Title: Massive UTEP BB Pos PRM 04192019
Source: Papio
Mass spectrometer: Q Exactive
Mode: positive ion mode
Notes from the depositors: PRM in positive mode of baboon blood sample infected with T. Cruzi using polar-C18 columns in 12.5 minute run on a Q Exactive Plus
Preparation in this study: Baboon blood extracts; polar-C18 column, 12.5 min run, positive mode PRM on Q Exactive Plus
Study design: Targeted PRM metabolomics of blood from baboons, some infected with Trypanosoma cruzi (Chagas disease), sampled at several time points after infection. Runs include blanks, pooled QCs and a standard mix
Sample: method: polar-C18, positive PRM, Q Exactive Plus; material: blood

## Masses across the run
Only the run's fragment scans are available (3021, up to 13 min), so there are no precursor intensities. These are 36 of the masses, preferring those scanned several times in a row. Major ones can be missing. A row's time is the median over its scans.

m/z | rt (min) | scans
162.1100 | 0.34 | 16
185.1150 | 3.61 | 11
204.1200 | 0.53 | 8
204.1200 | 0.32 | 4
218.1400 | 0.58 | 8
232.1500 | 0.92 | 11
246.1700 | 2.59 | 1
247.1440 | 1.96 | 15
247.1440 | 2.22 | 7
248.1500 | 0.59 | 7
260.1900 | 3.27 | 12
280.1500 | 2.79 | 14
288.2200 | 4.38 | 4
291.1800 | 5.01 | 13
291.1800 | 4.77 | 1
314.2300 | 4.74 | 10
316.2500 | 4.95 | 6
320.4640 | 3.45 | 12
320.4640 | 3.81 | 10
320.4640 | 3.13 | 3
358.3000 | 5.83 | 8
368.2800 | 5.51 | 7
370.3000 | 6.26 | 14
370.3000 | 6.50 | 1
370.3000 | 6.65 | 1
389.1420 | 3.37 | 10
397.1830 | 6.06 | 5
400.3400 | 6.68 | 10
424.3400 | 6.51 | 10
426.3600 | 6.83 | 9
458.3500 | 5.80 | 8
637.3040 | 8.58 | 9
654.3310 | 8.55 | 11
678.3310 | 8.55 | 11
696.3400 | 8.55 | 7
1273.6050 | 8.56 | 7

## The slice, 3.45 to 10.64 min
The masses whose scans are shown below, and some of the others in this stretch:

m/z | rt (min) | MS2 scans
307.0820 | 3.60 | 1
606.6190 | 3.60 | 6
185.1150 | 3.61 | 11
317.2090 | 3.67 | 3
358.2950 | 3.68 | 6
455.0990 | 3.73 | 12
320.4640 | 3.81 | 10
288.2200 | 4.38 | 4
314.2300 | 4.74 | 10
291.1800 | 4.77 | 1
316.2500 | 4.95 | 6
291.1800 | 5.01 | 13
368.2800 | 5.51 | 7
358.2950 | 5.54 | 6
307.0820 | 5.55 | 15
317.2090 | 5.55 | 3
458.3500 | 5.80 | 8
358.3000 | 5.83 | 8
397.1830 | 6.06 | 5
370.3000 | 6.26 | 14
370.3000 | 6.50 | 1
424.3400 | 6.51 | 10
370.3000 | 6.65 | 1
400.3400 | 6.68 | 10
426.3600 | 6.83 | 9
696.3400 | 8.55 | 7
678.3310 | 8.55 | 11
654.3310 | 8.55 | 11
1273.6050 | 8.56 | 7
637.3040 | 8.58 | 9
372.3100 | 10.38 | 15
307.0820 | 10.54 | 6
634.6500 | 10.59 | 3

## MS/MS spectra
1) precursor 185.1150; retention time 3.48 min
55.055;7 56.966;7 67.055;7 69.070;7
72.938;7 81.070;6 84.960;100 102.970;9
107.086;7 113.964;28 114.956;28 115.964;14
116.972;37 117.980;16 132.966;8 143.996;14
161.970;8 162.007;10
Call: Likely inorganic or metal-containing ion. This scan alone may not settle the call.

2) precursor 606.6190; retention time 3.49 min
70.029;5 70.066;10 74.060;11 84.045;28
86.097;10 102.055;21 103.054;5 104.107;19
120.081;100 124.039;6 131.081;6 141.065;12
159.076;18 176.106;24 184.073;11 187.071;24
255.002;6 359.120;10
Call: By mass alone: 104.107 C5H14NO+, 102.055 C4H8NO2+, 84.045 C4H6NO+, 74.060 C3H8NO+, 70.066 C4H8N+. Often a marker: 104.107 (choline), 84.045 (glutamate or glutamine fragment); isomers are possible. Ranked ion formulas (unconfirmed): C40H80NO2+ 0.39. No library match.

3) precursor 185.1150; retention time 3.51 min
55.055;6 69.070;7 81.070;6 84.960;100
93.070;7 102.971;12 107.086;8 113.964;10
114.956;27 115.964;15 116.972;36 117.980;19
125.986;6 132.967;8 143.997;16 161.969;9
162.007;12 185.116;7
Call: Likely inorganic or metal-containing ion. This scan alone may not settle the call.

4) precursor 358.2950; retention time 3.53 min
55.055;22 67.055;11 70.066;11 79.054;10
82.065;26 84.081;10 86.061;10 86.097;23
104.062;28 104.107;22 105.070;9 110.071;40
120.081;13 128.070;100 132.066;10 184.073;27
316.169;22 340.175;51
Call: Ion formula probably C20H40NO4+. This scan alone may not settle the call.

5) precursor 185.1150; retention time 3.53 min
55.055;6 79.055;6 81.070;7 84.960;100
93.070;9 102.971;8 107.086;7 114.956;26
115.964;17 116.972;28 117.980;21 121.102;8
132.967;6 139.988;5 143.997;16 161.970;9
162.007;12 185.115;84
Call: Likely inorganic or metal-containing ion. This scan alone may not settle the call.

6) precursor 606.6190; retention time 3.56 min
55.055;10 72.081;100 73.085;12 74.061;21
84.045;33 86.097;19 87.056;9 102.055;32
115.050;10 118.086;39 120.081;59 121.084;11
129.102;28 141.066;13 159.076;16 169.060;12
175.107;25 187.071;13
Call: By mass alone: 118.086 C5H12NO2+, 102.055 C4H8NO2+, 84.045 C4H6NO+, 74.061 C3H8NO+, 72.081 C4H10N+. Often a marker: 84.045 (glutamate or glutamine fragment); isomers are possible. Ranked ion formulas (unconfirmed): C40H80NO2+ 0.46. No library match.

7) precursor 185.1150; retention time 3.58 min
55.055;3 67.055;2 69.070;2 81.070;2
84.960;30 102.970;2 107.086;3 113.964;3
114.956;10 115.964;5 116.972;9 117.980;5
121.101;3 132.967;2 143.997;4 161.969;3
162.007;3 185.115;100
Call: Likely inorganic or metal-containing ion. This scan alone may not settle the call.

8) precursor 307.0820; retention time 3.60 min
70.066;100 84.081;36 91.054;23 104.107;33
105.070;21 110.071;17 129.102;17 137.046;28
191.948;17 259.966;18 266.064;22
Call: By mass alone: 105.070 C8H9+, 104.107 C5H14NO+, 91.054 C7H7+, 84.081 C5H10N+, 70.066 C4H8N+. Often a marker: 104.107 (choline), 91.054 (benzyl or tropylium), 84.081 (lysine or pipecolate immonium); isomers are possible. No confident formula. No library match.

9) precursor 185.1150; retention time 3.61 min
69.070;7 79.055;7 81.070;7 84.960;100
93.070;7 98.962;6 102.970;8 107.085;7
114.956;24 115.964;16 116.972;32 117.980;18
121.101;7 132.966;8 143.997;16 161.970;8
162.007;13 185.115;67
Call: Likely inorganic or metal-containing ion. This scan alone may not settle the call.

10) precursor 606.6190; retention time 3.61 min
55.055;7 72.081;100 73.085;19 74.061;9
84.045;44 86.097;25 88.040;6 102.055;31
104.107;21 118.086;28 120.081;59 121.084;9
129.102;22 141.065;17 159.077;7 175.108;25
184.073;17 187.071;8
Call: By mass alone: 118.086 C5H12NO2+, 102.055 C4H8NO2+, 86.097 C5H12N+, 84.045 C4H6NO+, 72.081 C4H10N+. Often a marker: 84.045 (glutamate or glutamine fragment); isomers are possible. Ranked ion formulas (unconfirmed): C40H80NO2+ 0.35. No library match.

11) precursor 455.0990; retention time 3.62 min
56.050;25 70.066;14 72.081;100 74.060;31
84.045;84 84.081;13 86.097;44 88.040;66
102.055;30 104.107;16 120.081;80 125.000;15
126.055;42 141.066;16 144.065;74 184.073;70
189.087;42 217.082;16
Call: By mass alone: 88.040 C3H6NO2+, 86.097 C5H12N+, 84.045 C4H6NO+, 74.060 C3H8NO+, 72.081 C4H10N+. Often a marker: 84.045 (glutamate or glutamine fragment); isomers are possible. No confident formula. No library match.

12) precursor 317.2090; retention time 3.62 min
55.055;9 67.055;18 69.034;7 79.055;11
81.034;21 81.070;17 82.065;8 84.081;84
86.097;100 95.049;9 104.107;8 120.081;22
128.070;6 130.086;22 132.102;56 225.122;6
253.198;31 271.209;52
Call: By mass alone: 86.097 C5H12N+, 84.081 C5H10N+, 81.070 C6H9+, 79.055 C6H7+, 67.055 C5H7+. Often a marker: 86.097 (leucine or isoleucine immonium), 84.081 (lysine or pipecolate immonium); isomers are possible. No confident formula. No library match.

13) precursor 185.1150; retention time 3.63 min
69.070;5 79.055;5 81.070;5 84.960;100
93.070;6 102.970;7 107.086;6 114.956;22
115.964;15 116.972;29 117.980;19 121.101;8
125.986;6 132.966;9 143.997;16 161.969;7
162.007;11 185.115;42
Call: Likely inorganic or metal-containing ion. This scan alone may not settle the call.

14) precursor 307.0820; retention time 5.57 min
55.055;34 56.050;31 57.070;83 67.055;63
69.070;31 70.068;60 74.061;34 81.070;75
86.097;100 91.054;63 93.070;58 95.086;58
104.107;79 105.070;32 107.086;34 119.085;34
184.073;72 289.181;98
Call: By mass alone: 104.107 C5H14NO+, 86.097 C5H12N+, 81.070 C6H9+, 67.055 C5H7+, 57.070 C4H9+. Often a marker: 104.107 (choline); isomers are possible. No confident formula. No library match.

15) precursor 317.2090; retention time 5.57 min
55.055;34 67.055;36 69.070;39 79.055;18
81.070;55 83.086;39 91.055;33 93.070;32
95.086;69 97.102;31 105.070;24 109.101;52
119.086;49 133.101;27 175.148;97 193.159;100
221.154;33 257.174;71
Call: Likely formula C20H28O3 ([M+H]+, ion C20H29O3+). This scan alone may not settle the call.

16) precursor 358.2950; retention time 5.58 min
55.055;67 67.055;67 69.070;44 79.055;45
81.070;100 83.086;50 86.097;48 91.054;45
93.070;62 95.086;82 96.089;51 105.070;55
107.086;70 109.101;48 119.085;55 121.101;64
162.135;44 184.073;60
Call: By mass alone: 107.086 C8H11+, 95.086 C7H11+, 81.070 C6H9+, 67.055 C5H7+, 55.055 C4H7+. Ranked ion formulas (unconfirmed): C20H40NO4+ 0.67. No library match.

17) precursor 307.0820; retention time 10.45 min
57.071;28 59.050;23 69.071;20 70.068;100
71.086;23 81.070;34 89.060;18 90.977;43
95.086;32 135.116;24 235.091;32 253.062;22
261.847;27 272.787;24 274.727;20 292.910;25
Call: By mass alone: 95.086 C7H11+, 81.070 C6H9+, 71.086 C5H11+, 59.050 C3H7O+, 57.071 C4H9+. No confident formula. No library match.

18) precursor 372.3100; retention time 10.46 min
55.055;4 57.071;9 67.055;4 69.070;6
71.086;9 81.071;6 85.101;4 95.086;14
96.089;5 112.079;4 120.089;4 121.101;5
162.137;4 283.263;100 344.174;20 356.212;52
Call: Ion formula probably C21H42NO4+.

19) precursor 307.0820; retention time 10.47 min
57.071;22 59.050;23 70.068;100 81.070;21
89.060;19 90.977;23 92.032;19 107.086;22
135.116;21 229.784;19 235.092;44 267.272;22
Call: By mass alone: 107.086 C8H11+, 89.060 C4H9O2+, 81.070 C6H9+, 59.050 C3H7O+, 57.071 C4H9+. Often a marker: 89.060 (polyethylene glycol unit); isomers are possible. No confident formula. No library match.

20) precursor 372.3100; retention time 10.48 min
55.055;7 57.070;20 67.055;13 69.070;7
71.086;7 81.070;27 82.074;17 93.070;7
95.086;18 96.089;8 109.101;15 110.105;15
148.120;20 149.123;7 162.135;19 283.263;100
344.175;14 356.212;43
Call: Ion formula probably C21H42NO4+.

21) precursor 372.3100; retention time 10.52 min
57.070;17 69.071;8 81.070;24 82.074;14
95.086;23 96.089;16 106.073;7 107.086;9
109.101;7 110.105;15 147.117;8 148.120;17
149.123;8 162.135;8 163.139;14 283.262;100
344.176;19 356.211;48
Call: Ion formula probably C21H42NO4+.

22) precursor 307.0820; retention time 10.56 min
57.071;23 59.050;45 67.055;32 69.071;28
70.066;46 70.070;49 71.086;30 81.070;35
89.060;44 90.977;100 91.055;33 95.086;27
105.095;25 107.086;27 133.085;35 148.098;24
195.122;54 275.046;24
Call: Ion formula probably C16H11N4O3+. This spectrum alone may not be enough to confirm it.

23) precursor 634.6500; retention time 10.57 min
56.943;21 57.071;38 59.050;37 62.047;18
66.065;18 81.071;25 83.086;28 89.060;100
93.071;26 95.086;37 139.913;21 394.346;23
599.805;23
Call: Likely formula C42H80O2 ([M+NH4]+, ion C42H84NO2+).
Possible structures for C42H80O2 [M+NH4]+ (probability):
[(9Z,18E)-tetraconta-9,18-dienyl] acetate, CCCCCCCCCCCCCCCCCCCCCC=CCCCCCCCC=CCCCCCCCCOC(C)=O 8%
[(Z)-docos-13-enyl] (Z)-icos-11-enoate, CCCCCCCCC=CCCCCCCCCCCCCOC(=O)CCCCCCCCCC=CCCCCCCCC 7%
[(Z)-hexacos-12-enyl] (Z)-hexadec-6-enoate, CCCCCCCCCC=CCCCCC(=O)OCCCCCCCCCCCC=CCCCCCCCCCCCCC 5%
[(Z)-hexacos-10-enyl] (Z)-hexadec-6-enoate, CCCCCCCCCC=CCCCCC(=O)OCCCCCCCCCC=CCCCCCCCCCCCCCCC 5%
[(Z)-hexacos-19-enyl] (Z)-hexadec-6-enoate, CCCCCCC=CCCCCCCCCCCCCCCCCCCOC(=O)CCCCC=CCCCCCCCCC 5%
none of these 70%

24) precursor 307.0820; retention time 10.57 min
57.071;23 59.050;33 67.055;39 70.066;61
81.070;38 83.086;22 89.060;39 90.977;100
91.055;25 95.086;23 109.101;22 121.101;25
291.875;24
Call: Ion formula probably C16H11N4O3+. This spectrum alone may not be enough to confirm it.

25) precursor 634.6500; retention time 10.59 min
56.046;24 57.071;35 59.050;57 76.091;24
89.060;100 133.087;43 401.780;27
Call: Ion formula probably C42H84NO2+.

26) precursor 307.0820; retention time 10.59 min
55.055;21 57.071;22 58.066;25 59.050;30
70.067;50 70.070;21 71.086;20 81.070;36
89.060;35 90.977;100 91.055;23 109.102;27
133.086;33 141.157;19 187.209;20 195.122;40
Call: By mass alone: 109.102 C8H13+, 89.060 C4H9O2+, 81.070 C6H9+, 59.050 C3H7O+, 58.066 C3H8N+. Often a marker: 89.060 (polyethylene glycol unit); isomers are possible. No confident formula. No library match.

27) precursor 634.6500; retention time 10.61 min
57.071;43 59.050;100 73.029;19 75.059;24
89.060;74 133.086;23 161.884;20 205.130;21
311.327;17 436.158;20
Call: Ion formula probably C42H84NO2+. This scan alone may not settle the call.

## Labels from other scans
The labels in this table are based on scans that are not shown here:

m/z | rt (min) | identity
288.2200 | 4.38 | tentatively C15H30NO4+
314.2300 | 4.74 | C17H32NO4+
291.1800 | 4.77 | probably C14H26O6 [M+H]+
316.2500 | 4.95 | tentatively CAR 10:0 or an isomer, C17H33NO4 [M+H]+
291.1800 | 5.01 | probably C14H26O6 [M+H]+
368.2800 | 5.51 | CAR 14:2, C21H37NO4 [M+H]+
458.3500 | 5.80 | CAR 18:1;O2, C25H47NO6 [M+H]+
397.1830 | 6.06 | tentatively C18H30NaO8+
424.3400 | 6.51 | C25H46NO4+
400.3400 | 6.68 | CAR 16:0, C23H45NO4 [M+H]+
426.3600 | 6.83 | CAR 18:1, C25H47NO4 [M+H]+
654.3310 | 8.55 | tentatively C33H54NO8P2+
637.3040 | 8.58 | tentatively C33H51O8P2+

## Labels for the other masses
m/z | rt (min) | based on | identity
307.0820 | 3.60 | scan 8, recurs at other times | not assigned (perhaps background, or a peak's tail)
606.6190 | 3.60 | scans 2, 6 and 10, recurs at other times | not assigned (perhaps background, or a peak's tail)
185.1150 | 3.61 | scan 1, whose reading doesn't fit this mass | not assigned
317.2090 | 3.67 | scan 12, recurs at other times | not assigned (perhaps background, or a peak's tail)
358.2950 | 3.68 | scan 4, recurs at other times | tentatively C20H40NO4+ (perhaps background, or a peak's tail)
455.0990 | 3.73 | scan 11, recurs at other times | not assigned (perhaps background, or a peak's tail)
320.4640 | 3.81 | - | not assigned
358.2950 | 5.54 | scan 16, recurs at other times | not assigned (perhaps background, or a peak's tail)
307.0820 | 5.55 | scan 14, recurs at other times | not assigned (perhaps background, or a peak's tail)
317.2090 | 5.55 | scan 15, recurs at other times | probably C20H28O3 [M+H]+ (perhaps background, or a peak's tail)
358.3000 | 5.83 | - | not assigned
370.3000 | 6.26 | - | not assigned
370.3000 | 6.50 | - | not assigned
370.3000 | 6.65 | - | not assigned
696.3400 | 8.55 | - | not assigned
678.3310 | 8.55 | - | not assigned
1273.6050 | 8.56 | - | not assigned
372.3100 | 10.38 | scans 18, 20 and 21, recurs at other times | tentatively C21H42NO4+ (perhaps background, or a peak's tail)
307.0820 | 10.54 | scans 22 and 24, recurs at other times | tentatively C16H11N4O3+ (perhaps background, or a peak's tail)
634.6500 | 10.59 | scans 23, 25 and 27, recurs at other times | probably C42H80O2 [M+NH4]+ (perhaps background, or a peak's tail)